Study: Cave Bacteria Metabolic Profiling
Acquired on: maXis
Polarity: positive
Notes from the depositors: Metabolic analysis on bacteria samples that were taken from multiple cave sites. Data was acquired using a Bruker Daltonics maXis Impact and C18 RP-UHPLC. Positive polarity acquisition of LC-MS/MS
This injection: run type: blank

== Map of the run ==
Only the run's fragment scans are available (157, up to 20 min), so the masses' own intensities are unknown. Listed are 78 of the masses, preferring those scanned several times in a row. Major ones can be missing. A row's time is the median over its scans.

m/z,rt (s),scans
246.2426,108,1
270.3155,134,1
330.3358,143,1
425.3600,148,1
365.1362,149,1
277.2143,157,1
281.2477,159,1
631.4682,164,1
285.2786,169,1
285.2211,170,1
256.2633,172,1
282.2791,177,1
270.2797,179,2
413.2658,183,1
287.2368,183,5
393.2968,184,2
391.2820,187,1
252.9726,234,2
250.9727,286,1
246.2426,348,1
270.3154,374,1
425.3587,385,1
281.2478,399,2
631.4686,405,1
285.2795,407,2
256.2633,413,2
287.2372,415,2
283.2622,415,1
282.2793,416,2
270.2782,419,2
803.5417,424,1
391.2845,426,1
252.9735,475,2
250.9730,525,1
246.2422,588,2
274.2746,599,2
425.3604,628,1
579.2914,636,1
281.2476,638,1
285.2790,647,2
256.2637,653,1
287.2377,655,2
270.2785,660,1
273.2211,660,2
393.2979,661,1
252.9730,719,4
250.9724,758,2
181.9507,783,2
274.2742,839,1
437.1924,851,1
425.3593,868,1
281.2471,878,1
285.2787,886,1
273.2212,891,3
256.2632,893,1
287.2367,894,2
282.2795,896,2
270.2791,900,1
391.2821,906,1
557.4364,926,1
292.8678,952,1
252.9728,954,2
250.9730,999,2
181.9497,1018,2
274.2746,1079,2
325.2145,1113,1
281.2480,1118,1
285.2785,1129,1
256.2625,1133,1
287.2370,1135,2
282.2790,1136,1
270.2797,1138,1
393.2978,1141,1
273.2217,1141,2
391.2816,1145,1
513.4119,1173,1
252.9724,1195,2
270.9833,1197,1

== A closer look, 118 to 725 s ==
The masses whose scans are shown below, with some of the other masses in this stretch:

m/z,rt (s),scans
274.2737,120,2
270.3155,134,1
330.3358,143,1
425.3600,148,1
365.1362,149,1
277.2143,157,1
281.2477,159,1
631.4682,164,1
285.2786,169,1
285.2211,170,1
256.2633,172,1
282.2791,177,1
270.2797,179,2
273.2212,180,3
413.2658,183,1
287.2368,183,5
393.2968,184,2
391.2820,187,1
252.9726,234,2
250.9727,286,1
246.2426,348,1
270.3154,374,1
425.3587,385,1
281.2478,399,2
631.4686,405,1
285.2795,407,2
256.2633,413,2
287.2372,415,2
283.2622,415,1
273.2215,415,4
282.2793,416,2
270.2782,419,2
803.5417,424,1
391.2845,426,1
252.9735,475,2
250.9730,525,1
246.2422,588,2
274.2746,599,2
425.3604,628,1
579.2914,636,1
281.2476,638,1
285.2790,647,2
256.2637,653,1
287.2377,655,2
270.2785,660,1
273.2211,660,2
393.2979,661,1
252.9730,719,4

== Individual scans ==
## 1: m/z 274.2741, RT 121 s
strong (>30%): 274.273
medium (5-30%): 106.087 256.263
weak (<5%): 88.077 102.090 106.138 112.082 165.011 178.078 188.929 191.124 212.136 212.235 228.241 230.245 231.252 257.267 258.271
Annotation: Ion formula probably C16H36NO2+.
Annotated peaks: 88.077 C4H10NO+; 102.090 C5H12NO+; 106.087 C4H12NO2+; 212.235 C14H30N+ (loss of C2H6O2); 256.263 C16H34NO+ (loss of H2O); 274.273 C16H36NO2+ precursor
Chance of each structure: 24% Palmitic acid, CCCCCCCCCCCCCCCC(=O)O as [M+NH4]+; 8% Lauryldiethanolamine, CCCCCCCCCCCCN(CCO)CCO as [M+H]+; 3% Methyl pentadecanoate, CCCCCCCCCCCCCCC(=O)OC as [M+NH4]+; 65% not listed

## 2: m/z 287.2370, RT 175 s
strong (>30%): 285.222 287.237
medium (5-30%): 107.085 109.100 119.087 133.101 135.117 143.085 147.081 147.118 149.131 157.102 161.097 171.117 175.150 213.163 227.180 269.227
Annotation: The ion is C20H31O+.
Annotated peaks: 107.085 C8H11+; 109.100 C8H13+; 119.087 C9H11+; 133.101 C10H13+; 135.117 C10H15+; 143.085 C11H11+; 147.081 C10H11O+; 147.118 C11H15+; 149.131 C11H17+; 157.102 C12H13+; 161.097 C11H13O+; 171.117 C13H15+; 175.150 C13H19+; 213.163 C16H21+ (loss of C4H10O); 227.180 C17H23+ (loss of C3H8O); 269.227 C20H29+ (loss of H2O); 287.237 C20H31O+ precursor

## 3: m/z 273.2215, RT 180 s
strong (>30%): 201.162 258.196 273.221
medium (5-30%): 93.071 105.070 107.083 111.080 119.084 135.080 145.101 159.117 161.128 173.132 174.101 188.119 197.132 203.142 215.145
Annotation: Ion formula probably C19H29O+. This scan alone may not settle the call.
Annotated peaks: 93.071 C7H9+; 105.070 C8H9+; 111.080 C7H11O+; 119.084 C9H11+; 135.080 C9H11O+; 145.101 C11H13+; 159.117 C12H15+; 173.132 C13H17+; 201.162 C15H21+ (loss of C4H8O); 203.142 C14H19O+ (loss of C5H10); 215.145 C15H19O+ (loss of C4H10); 273.221 C19H29O+ precursor

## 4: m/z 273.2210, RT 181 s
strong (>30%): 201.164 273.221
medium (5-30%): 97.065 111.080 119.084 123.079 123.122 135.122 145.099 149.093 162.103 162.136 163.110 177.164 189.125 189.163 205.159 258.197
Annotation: The ion is C19H29O+.
Annotated peaks: 97.065 C6H9O+; 111.080 C7H11O+; 119.084 C9H11+; 123.079 C8H11O+; 163.110 C11H15O+; 177.164 C13H21+ (loss of C6H8O); 189.125 C13H17O+ (loss of C6H12); 189.163 C14H21+ (loss of C5H8O); 201.164 C15H21+ (loss of C4H8O); 205.159 C14H21O+ (loss of C5H8); 273.221 C19H29O+ precursor

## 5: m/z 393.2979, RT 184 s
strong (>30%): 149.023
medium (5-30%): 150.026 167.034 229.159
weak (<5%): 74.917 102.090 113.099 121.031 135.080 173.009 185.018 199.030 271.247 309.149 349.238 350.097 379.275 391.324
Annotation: Ion formula probably C22H42NaO4+. This scan alone may not settle the call.

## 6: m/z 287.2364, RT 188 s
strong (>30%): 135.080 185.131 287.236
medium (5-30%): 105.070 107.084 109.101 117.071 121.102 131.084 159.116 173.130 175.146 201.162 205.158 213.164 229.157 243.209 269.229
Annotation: The ion is C20H31O+.
Annotated peaks: 105.070 C8H9+; 107.084 C8H11+; 109.101 C8H13+; 117.071 C9H9+; 121.102 C9H13+; 135.080 C9H11O+; 159.116 C12H15+; 185.131 C14H17+; 201.162 C15H21+ (loss of C5H10O); 205.158 C14H21O+ (loss of C6H10); 213.164 C16H21+ (loss of C4H10O); 229.157 C16H21O+ (loss of C4H10); 243.209 C18H27+ (loss of C2H4O); 269.229 C20H29+ (loss of H2O); 287.236 C20H31O+ precursor

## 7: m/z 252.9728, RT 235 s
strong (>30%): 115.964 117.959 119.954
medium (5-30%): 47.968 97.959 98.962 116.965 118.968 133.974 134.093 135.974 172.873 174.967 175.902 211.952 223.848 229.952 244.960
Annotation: Likely inorganic or metal-containing ion. This scan alone may not settle the call.

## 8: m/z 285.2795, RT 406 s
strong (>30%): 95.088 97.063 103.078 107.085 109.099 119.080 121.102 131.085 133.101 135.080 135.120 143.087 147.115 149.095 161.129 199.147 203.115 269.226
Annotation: Ion formula probably C18H37O2+. This scan alone may not settle the call. Much of the strong signal is not assigned to this ion.

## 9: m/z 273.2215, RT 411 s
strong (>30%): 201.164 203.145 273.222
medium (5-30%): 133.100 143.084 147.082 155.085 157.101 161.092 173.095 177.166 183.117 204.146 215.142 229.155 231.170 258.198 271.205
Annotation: Ion formula probably C19H29O+.

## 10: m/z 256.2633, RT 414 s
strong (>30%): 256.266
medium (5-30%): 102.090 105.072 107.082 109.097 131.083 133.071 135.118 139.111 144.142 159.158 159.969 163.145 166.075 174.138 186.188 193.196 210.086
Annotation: Ion formula probably C16H34NO+.

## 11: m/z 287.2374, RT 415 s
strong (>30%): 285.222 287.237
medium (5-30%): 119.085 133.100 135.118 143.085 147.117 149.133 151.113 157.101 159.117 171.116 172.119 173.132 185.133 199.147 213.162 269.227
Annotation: The ion is C20H31O+.
Annotated peaks: 119.085 C9H11+; 133.100 C10H13+; 135.118 C10H15+; 143.085 C11H11+; 147.117 C11H15+; 149.133 C11H17+; 151.113 C10H15O+; 157.101 C12H13+; 159.117 C12H15+; 171.116 C13H15+; 173.132 C13H17+; 185.133 C14H17+; 199.147 C15H19+ (loss of C5H12O); 213.162 C16H21+ (loss of C4H10O); 269.227 C20H29+ (loss of H2O); 287.237 C20H31O+ precursor

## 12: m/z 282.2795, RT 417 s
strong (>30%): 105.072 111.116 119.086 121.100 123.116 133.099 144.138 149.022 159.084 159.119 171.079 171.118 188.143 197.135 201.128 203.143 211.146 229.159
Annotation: Ion formula probably C18H36NO+. This scan alone may not settle the call. Much of the strong signal is not assigned to this ion.

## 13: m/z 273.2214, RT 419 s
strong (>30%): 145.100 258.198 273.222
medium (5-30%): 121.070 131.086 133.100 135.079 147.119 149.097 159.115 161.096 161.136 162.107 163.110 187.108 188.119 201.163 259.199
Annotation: The ion is C19H29O+.
Annotated peaks: 131.086 C10H11+; 133.100 C10H13+; 135.079 C9H11O+; 145.100 C11H13+; 149.097 C10H13O+; 159.115 C12H15+; 161.096 C11H13O+; 163.110 C11H15O+; 201.163 C15H21+ (loss of C4H8O); 273.222 C19H29O+ precursor

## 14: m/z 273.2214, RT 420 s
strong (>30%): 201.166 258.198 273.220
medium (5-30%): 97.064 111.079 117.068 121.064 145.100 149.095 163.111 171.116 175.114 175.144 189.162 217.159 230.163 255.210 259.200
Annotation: Likely formula C19H28O ([M+H]+, ion C19H29O+).
Annotated peaks: 97.064 C6H9O+; 111.079 C7H11O+; 117.068 C9H9+; 121.064 C8H9O+; 145.100 C11H13+; 149.095 C10H13O+; 163.111 C11H15O+; 171.116 C13H15+; 175.114 C12H15O+ (loss of C7H14); 189.162 C14H21+ (loss of C5H8O); 201.166 C15H21+ (loss of C4H8O); 217.159 C15H21O+ (loss of C4H8); 255.210 C19H27+ (loss of H2O); 273.220 C19H29O+ precursor

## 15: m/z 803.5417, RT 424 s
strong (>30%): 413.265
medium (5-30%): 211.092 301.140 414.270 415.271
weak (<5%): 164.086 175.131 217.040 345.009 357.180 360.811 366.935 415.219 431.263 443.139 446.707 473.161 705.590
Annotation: The ion is C48H76NaO8+.
Annotated peaks: 211.092 C9H16NaO4+; 357.180 C23H26NaO2+

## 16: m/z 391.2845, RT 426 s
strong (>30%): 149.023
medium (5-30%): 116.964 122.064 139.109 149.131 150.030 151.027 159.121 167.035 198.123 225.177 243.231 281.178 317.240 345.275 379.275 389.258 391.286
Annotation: Likely formula C24H38O4 ([M+H]+, ion C24H39O4+). Likely class: Benzene and substituted derivatives.
Annotated peaks: 149.023 C8H5O3+; 149.131 C11H17+; 167.035 C8H7O4+; 243.231 C15H31O2+; 281.178 C16H25O4+; 345.275 C23H37O2+ (loss of CH2O2); 391.286 C24H39O4+ precursor

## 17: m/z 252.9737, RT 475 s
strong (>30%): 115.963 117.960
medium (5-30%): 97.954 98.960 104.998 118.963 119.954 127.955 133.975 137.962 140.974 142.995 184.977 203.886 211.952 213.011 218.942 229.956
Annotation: Likely inorganic or metal-containing ion. This scan alone may not settle the call.

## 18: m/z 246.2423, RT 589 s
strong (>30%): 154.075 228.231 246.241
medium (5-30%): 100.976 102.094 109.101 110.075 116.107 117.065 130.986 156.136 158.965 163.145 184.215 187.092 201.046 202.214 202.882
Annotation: Ion formula probably C14H32NO2+.

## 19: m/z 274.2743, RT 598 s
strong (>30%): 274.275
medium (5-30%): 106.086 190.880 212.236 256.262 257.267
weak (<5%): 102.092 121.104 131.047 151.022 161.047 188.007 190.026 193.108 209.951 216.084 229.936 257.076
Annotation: The ion is C16H36NO2+.

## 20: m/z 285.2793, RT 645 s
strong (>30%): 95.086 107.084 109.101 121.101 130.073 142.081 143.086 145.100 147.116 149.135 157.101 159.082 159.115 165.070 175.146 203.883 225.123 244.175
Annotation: Ion formula probably C18H37O2+. Much of the strong signal is not assigned to this ion.

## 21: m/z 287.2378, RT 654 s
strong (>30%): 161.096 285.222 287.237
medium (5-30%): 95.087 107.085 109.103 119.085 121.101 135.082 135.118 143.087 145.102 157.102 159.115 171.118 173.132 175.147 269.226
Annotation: The ion is C20H31O+.
Annotated peaks: 95.087 C7H11+; 107.085 C8H11+; 109.103 C8H13+; 119.085 C9H11+; 121.101 C9H13+; 135.082 C9H11O+; 135.118 C10H15+; 143.087 C11H11+; 145.102 C11H13+; 157.102 C12H13+; 161.096 C11H13O+; 171.118 C13H15+; 173.132 C13H17+; 175.147 C13H19+; 269.226 C20H29+ (loss of H2O); 287.237 C20H31O+ precursor

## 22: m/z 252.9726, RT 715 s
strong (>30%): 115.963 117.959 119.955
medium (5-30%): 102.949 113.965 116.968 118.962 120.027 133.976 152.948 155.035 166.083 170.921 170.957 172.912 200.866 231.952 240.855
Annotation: Likely inorganic or metal-containing ion. This scan alone may not settle the call.

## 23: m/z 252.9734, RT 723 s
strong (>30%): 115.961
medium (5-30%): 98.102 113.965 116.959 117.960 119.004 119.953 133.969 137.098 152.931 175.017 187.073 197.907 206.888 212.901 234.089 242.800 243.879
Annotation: Likely inorganic or metal-containing ion. This scan alone may not settle the call.

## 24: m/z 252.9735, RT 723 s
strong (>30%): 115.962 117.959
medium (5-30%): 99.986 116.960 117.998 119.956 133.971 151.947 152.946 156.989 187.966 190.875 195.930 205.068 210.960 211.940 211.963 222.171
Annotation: Likely inorganic or metal-containing ion. This scan alone may not settle the call.

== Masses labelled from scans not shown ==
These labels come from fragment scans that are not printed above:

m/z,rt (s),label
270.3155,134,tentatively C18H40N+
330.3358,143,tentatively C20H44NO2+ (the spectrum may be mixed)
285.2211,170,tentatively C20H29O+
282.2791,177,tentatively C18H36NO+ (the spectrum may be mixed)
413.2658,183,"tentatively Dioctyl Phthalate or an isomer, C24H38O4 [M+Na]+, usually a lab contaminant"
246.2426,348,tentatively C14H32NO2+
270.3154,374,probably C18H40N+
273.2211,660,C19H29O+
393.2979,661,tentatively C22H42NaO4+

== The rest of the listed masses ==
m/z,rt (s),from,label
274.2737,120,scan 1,tentatively C16H36NO2+
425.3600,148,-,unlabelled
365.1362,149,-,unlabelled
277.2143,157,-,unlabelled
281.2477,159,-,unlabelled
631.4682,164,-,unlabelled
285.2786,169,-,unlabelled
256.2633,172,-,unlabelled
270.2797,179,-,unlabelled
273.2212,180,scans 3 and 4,tentatively C19H29O+
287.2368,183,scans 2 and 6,C20H31O+
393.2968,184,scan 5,tentatively C22H42NaO4+
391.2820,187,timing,"probably [M+H]+ of the molecule that gives 413.2658 (tentatively Dioctyl Phthalate or an isomer), usually a lab contaminant"
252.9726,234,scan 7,probably an inorganic or metal-containing ion
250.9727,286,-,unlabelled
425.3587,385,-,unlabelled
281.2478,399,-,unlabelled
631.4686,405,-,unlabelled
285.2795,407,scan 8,tentatively C18H37O2+ (the spectrum may be mixed)
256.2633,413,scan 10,tentatively C16H34NO+
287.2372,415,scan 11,C20H31O+
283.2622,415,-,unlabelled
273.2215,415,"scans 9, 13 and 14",probably C19H28O [M+H]+
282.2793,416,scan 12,tentatively C18H36NO+ (the spectrum may be mixed)
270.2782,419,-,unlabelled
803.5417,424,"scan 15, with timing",probably [2M+Na]+ of the molecule that gives 391.2845 (C24H38O4)
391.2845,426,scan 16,probably C24H38O4 [M+H]+
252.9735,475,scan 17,probably an inorganic or metal-containing ion
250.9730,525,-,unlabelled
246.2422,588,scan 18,tentatively C14H32NO2+
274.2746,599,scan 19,probably C16H36NO2+
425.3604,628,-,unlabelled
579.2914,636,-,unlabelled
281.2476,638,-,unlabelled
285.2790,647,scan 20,tentatively C18H37O2+ (the spectrum may be mixed)
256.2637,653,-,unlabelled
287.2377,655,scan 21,C20H31O+
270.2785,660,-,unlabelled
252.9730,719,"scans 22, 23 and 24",probably an inorganic or metal-containing ion

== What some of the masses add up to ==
- At 183 s, 2 masses probably come from one molecule, tentatively Dioctyl Phthalate or an isomer (C24H38O4), usually a lab contaminant: 413.2658 [M+Na]+ and 391.2820 [M+H]+.
- At 426 s, 2 masses probably come from one molecule, C24H38O4: 391.2845 [M+H]+ and 803.5417 [2M+Na]+.